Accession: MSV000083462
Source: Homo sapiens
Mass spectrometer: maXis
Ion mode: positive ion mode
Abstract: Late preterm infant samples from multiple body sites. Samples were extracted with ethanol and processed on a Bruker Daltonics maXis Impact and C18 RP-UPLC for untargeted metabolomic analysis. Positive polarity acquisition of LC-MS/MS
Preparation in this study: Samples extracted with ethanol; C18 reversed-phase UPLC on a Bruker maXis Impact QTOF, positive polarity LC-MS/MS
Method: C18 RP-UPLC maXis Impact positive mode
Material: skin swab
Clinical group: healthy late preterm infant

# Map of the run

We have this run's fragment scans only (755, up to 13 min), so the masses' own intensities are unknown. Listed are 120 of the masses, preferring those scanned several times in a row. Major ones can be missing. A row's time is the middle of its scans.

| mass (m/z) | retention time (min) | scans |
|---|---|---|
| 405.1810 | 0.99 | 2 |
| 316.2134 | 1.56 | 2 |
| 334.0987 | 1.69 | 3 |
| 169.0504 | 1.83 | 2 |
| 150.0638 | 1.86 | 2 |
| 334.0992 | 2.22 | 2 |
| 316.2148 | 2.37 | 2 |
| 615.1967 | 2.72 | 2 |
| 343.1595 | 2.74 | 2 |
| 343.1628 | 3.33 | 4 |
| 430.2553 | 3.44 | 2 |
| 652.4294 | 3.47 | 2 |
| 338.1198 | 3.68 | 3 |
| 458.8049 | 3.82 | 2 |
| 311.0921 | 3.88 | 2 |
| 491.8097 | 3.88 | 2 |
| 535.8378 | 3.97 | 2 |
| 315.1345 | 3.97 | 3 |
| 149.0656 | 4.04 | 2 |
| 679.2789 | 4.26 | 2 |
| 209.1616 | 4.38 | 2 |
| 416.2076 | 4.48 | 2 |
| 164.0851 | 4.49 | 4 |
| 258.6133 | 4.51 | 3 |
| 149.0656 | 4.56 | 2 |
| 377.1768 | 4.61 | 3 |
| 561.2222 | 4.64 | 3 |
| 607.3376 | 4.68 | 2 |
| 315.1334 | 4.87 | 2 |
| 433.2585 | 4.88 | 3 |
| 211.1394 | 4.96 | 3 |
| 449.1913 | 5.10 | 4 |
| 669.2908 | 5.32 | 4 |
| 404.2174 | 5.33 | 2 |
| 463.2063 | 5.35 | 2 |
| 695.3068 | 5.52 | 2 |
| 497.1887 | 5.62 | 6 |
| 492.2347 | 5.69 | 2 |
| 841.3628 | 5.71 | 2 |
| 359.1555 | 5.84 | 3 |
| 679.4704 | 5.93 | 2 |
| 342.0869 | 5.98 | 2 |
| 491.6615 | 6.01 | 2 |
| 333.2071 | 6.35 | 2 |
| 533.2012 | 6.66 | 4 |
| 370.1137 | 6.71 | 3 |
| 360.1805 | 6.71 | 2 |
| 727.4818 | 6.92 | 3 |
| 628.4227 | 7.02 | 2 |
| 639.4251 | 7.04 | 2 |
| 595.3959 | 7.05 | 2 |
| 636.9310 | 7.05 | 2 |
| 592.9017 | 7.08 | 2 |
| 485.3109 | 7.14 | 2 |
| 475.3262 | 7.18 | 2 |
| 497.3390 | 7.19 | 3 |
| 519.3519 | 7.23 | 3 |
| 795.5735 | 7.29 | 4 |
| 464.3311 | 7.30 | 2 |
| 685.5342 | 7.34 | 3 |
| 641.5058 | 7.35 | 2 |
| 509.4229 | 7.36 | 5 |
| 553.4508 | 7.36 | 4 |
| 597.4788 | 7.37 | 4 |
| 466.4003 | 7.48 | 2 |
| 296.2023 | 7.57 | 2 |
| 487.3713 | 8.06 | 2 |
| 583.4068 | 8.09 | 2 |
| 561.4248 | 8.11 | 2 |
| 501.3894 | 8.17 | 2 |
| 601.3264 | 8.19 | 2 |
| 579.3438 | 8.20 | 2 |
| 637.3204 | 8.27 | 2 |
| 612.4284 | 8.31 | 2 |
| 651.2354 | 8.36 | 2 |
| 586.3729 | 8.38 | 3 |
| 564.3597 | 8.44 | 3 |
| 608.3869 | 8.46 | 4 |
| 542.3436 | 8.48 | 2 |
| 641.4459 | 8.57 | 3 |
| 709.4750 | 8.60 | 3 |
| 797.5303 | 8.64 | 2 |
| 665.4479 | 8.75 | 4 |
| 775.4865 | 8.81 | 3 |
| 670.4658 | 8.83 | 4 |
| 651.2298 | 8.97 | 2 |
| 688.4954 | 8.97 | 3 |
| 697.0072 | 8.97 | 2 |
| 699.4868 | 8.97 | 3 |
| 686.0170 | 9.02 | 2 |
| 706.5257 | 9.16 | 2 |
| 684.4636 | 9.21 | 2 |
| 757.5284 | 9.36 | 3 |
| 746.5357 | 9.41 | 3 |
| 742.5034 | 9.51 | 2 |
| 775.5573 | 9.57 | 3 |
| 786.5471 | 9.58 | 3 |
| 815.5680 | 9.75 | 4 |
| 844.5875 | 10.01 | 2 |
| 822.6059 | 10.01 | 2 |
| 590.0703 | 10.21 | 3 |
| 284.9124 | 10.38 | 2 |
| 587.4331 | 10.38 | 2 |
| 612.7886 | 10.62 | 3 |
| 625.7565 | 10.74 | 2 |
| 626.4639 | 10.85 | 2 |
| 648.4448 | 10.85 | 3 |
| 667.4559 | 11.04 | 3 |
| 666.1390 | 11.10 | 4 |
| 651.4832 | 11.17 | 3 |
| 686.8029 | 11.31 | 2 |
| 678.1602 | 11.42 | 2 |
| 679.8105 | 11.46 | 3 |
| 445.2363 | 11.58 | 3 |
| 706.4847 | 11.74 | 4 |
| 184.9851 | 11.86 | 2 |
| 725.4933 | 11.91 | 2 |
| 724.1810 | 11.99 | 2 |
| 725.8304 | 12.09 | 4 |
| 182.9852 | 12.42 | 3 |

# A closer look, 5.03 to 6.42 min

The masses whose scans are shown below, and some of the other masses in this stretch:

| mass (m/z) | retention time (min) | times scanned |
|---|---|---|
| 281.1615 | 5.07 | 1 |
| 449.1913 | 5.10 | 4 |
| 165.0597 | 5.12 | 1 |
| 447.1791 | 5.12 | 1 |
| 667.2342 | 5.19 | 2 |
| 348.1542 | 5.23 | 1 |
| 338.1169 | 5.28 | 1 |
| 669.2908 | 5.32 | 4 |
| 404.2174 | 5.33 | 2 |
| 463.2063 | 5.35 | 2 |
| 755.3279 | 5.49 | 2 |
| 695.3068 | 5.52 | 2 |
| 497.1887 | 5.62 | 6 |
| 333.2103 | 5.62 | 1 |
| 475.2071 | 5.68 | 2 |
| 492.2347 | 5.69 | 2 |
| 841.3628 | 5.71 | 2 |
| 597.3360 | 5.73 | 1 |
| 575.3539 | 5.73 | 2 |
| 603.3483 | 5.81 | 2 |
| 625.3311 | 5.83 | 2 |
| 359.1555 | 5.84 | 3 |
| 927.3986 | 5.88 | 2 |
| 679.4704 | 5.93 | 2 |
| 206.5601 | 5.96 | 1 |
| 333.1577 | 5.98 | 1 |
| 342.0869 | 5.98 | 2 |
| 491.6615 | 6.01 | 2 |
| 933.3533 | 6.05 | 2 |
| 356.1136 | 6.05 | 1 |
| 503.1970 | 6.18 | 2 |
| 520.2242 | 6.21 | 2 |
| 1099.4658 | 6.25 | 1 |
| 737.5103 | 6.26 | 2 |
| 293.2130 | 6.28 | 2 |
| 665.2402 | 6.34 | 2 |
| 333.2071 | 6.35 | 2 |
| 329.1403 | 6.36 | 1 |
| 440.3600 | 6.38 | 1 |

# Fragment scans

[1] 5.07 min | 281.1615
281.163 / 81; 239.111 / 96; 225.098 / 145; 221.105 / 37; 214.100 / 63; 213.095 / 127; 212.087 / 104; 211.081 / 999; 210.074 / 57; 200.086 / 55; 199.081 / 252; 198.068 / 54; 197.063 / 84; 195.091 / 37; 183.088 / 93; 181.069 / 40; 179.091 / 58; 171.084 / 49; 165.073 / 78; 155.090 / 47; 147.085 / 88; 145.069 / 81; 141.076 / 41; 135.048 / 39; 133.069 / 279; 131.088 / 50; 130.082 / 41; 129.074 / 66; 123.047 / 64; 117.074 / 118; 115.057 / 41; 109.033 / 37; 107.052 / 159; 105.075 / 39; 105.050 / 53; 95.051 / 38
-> Ion formula probably C18H21N2O+. A better scan would help confirm this. Some main peaks are unassigned, so the spectrum may be mixed.

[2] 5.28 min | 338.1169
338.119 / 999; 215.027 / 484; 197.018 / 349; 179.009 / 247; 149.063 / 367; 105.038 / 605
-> Tentatively Nc1cnn2ccc(N3CCCC3c3cc(F)ccc3F)nc12 (C16H15F2N5, [M+Na]+). A better scan would help confirm this. Confidence 0.52.
Candidates for C16H15F2N5 [M+Na]+, with the chance of each: 0.52 Nc1cnn2ccc(N3CCCC3c3cc(F)ccc3F)nc12; 0.48 other
Fragment ions: 149.063 = C4H7F2N4+ loss of C12H8NNa; 338.119 = C16H15F2N5Na+ (precursor)

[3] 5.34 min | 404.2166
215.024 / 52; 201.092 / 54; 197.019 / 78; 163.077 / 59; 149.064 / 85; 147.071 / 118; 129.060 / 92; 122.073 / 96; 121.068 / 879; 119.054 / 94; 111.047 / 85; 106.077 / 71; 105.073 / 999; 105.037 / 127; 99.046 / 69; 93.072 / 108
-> By mass alone: 99.046 C5H7O2+, 93.072 C7H9+. Formula: undetermined. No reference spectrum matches.

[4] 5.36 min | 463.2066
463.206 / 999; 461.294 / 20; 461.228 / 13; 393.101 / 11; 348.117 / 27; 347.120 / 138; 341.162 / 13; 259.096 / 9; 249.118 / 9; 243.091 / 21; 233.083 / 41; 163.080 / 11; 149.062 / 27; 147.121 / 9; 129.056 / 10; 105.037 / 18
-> Formula: undetermined. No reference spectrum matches.

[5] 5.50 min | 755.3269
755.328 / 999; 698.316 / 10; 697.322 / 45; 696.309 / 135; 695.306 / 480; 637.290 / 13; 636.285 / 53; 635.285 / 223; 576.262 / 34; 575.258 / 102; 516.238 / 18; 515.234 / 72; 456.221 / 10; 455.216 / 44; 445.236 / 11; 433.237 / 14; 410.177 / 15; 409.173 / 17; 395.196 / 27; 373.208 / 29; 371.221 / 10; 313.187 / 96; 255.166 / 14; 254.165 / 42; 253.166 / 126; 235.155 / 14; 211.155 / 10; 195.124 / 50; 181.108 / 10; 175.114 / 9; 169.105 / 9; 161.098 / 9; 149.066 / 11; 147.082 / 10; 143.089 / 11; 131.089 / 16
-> Mass differences fit C2H4O2 to 695.306, C6H12O6 to 575.258. Formula: undetermined. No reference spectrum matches.

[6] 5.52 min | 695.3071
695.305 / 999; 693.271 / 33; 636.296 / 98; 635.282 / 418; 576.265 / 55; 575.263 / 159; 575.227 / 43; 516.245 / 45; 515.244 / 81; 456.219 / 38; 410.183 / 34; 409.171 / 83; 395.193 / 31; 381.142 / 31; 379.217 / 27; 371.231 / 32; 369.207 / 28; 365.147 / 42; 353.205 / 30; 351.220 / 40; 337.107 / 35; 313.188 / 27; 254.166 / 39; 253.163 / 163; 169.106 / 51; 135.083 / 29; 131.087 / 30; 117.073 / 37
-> Ion formula probably C36H48NaO12+. Confidence 0.58.
Candidates for C36H48O12 [M+Na]+, with the chance of each: 0.20 C=C1OC2=CC(C)C3C(C(OC(C)=O)C4C5C(O)C(=O)C6(O)CC7OC7C(OC(C)=O)C6(C)C5C(C)C(OC(C)=O)C43C)C2(C)C1(C)O; 0.80 other
Fragment ions: 131.087 = C10H11+; 253.163 = C11H25O6+; 313.188 = C13H29O8+; 351.220 = C20H31O5+; 365.147 = C15H25O10+; 371.231 = C16H35O9+; 515.244 = C30H36NaO6+ loss of C6H12O6; 635.282 = C34H44NaO10+ loss of C2H4O2; 695.305 = C36H48NaO12+ (precursor)

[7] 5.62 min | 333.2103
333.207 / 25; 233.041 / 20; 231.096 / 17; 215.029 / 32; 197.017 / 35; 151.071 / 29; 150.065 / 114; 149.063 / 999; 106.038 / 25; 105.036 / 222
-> Ion formula probably C20H29O4+. A better scan would help confirm this. Some main peaks are unassigned, so the spectrum may be mixed.

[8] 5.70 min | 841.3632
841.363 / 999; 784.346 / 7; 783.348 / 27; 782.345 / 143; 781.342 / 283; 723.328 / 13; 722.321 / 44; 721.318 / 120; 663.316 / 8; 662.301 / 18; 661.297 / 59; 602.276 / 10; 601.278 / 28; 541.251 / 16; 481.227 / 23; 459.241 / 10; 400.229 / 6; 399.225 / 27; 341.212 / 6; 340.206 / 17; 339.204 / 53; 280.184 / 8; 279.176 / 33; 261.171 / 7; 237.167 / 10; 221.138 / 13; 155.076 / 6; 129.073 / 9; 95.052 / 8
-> Mass differences fit C2H4O2 to 781.342, C6H12O6 to 661.297. Formula: undetermined. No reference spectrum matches.

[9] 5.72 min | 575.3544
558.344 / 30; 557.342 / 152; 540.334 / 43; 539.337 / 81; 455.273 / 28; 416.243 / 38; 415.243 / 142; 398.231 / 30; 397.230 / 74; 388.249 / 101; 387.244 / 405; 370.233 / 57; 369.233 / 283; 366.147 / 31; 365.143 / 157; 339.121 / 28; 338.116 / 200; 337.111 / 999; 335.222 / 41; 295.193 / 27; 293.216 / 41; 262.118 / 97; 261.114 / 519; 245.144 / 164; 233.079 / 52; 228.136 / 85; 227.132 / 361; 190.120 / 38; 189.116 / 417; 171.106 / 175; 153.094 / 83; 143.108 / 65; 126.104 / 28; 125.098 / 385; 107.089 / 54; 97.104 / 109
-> Ion formula probably C28H51N2O10+. The call may need more than this one scan. Confidence 0.51.
Fragment ions: 125.098 = C8H13O+; 143.108 = C8H15O2+; 261.114 = C15H17O4+; 337.111 = C13H21O10+; 365.143 = C15H25O10+; 415.243 = C20H35N2O7+ loss of C8H16O3; 539.337 = C28H47N2O8+ loss of 2 H2O; 557.342 = C28H49N2O9+ loss of H2O

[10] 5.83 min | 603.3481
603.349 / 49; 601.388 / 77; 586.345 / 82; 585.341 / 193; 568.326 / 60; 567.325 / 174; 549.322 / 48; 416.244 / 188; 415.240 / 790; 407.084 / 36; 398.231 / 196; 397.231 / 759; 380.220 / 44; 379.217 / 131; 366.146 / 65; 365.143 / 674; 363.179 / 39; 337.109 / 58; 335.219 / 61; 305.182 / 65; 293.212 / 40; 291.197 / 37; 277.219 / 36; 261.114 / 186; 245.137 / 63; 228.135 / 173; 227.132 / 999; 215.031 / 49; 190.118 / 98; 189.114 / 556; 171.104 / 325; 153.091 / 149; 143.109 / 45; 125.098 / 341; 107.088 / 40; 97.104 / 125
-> Mass differences fit H2O to 585.341, 2 H2O to 567.325. By mass alone: 125.098 C8H13O+. Formula: undetermined. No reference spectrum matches.

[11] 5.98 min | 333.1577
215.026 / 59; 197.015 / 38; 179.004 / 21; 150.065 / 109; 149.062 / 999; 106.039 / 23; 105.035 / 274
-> Candidate ion formulas, none certain: C14H26N2O5P+, score 0.20. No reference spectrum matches.

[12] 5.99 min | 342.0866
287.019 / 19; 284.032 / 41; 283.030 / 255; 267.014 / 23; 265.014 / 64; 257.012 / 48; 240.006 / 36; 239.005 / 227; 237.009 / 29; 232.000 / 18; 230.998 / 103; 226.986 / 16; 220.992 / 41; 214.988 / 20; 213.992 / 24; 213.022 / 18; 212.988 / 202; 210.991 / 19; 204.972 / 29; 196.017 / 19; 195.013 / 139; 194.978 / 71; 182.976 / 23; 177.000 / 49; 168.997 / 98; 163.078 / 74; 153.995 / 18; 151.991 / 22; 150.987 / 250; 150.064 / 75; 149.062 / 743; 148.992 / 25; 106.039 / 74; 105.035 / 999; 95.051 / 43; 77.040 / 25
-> Formula: undetermined. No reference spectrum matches.

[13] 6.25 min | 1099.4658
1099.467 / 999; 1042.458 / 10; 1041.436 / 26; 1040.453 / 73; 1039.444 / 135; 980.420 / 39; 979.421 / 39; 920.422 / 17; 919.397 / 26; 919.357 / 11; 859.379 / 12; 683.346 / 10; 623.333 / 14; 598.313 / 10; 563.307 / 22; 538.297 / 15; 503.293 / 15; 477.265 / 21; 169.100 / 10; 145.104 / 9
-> Mass differences fit C2H4O2 to 1039.444, C6H12O6 to 919.397. Formula: undetermined. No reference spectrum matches.

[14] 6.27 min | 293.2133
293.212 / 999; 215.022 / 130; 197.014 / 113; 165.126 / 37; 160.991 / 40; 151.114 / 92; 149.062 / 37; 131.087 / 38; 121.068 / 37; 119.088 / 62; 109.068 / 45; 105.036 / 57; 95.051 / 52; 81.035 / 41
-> The ion is C18H29O3+. A better scan would help confirm this.

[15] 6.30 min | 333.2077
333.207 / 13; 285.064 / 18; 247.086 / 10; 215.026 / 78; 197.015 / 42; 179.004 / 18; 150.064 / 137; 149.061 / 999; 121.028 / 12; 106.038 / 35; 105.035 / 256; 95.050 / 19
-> Ion formula probably C18H30NaO4+. This ion alone may not settle the call. Confidence 0.88.
Fragment ions: 105.035 = C7H5O+; 149.061 = C9H9O2+; 333.207 = C18H30NaO4+ (precursor)

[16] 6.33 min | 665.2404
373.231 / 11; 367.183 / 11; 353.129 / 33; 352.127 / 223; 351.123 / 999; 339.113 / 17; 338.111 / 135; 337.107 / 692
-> Candidate ion formulas, none certain: C27H41N2O17+, score 0.09. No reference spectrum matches.

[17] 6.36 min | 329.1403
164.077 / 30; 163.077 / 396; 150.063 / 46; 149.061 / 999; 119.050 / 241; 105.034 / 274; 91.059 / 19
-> Tentatively 2-(2-benzoyloxyethoxy)ethyl 4-methylbenzoate, Cc1ccc(C(=O)OCCOCCOC(=O)c2ccccc2)cc1 (C19H20O5, [M+H]+). Confidence 0.62. Class: Benzene and substituted derivatives.
Candidates for C19H20O5 [M+H]+, with the chance of each: 0.62 2-(2-benzoyloxyethoxy)ethyl 4-methylbenzoate, Cc1ccc(C(=O)OCCOCCOC(=O)c2ccccc2)cc1; 0.38 other
Fragment ions: 105.034 = C7H5O+; 119.050 = C8H7O+; 149.061 = C9H9O2+ loss of C10H12O3; 163.077 = C10H11O2+ loss of C9H10O3

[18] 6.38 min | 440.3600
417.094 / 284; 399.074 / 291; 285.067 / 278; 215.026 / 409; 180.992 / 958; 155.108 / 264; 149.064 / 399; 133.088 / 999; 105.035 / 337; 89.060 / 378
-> Ion formula probably C22H50NO7+. A better scan would help confirm this. Some main peaks are unassigned, so the spectrum may be mixed.

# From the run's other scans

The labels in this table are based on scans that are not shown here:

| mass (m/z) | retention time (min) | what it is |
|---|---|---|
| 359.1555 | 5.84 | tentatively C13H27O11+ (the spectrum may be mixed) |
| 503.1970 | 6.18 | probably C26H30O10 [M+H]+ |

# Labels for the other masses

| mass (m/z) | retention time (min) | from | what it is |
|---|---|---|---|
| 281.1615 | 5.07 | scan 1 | tentatively C18H21N2O+ (the spectrum may be mixed) |
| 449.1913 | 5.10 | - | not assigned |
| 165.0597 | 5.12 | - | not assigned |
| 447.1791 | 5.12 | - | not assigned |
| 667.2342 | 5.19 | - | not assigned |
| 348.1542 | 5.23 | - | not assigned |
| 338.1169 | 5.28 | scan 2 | tentatively Nc1cnn2ccc(N3CCCC3c3cc(F)ccc3F)nc12, C16H15F2N5 [M+Na]+ |
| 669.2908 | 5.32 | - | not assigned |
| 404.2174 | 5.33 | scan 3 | not assigned |
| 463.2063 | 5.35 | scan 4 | not assigned |
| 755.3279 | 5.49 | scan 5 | not assigned |
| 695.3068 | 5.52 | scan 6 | tentatively C36H48NaO12+ |
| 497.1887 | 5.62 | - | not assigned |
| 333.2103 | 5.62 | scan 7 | tentatively C20H29O4+ (the spectrum may be mixed) |
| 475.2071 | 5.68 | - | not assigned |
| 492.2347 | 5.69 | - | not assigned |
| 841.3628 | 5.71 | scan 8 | not assigned |
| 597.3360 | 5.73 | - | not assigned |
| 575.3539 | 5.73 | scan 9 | tentatively C28H51N2O10+ |
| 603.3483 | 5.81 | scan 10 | not assigned |
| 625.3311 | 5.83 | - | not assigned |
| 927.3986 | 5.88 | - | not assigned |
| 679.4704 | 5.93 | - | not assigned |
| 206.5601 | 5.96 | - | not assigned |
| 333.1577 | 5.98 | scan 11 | not assigned |
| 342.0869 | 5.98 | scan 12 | not assigned |
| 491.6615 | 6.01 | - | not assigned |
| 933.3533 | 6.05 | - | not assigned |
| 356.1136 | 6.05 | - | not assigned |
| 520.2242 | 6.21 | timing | probably [M+NH4]+ of the molecule that gives 503.1970 (C26H30O10) |
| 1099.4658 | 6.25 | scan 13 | not assigned |
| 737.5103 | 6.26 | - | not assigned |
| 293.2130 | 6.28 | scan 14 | probably C18H29O3+ |
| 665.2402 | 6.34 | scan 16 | not assigned |
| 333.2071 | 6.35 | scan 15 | tentatively C18H30NaO4+ |
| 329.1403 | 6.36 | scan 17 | tentatively 2-(2-benzoyloxyethoxy)ethyl 4-methylbenzoate, C19H20O5 [M+H]+, usually a lab contaminant |
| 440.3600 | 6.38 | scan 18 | tentatively C22H50NO7+ (the spectrum may be mixed) |

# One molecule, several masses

- At 6.18 min, 2 masses probably come from one molecule, C26H30O10: 503.1970 [M+H]+ and 520.2242 [M+NH4]+.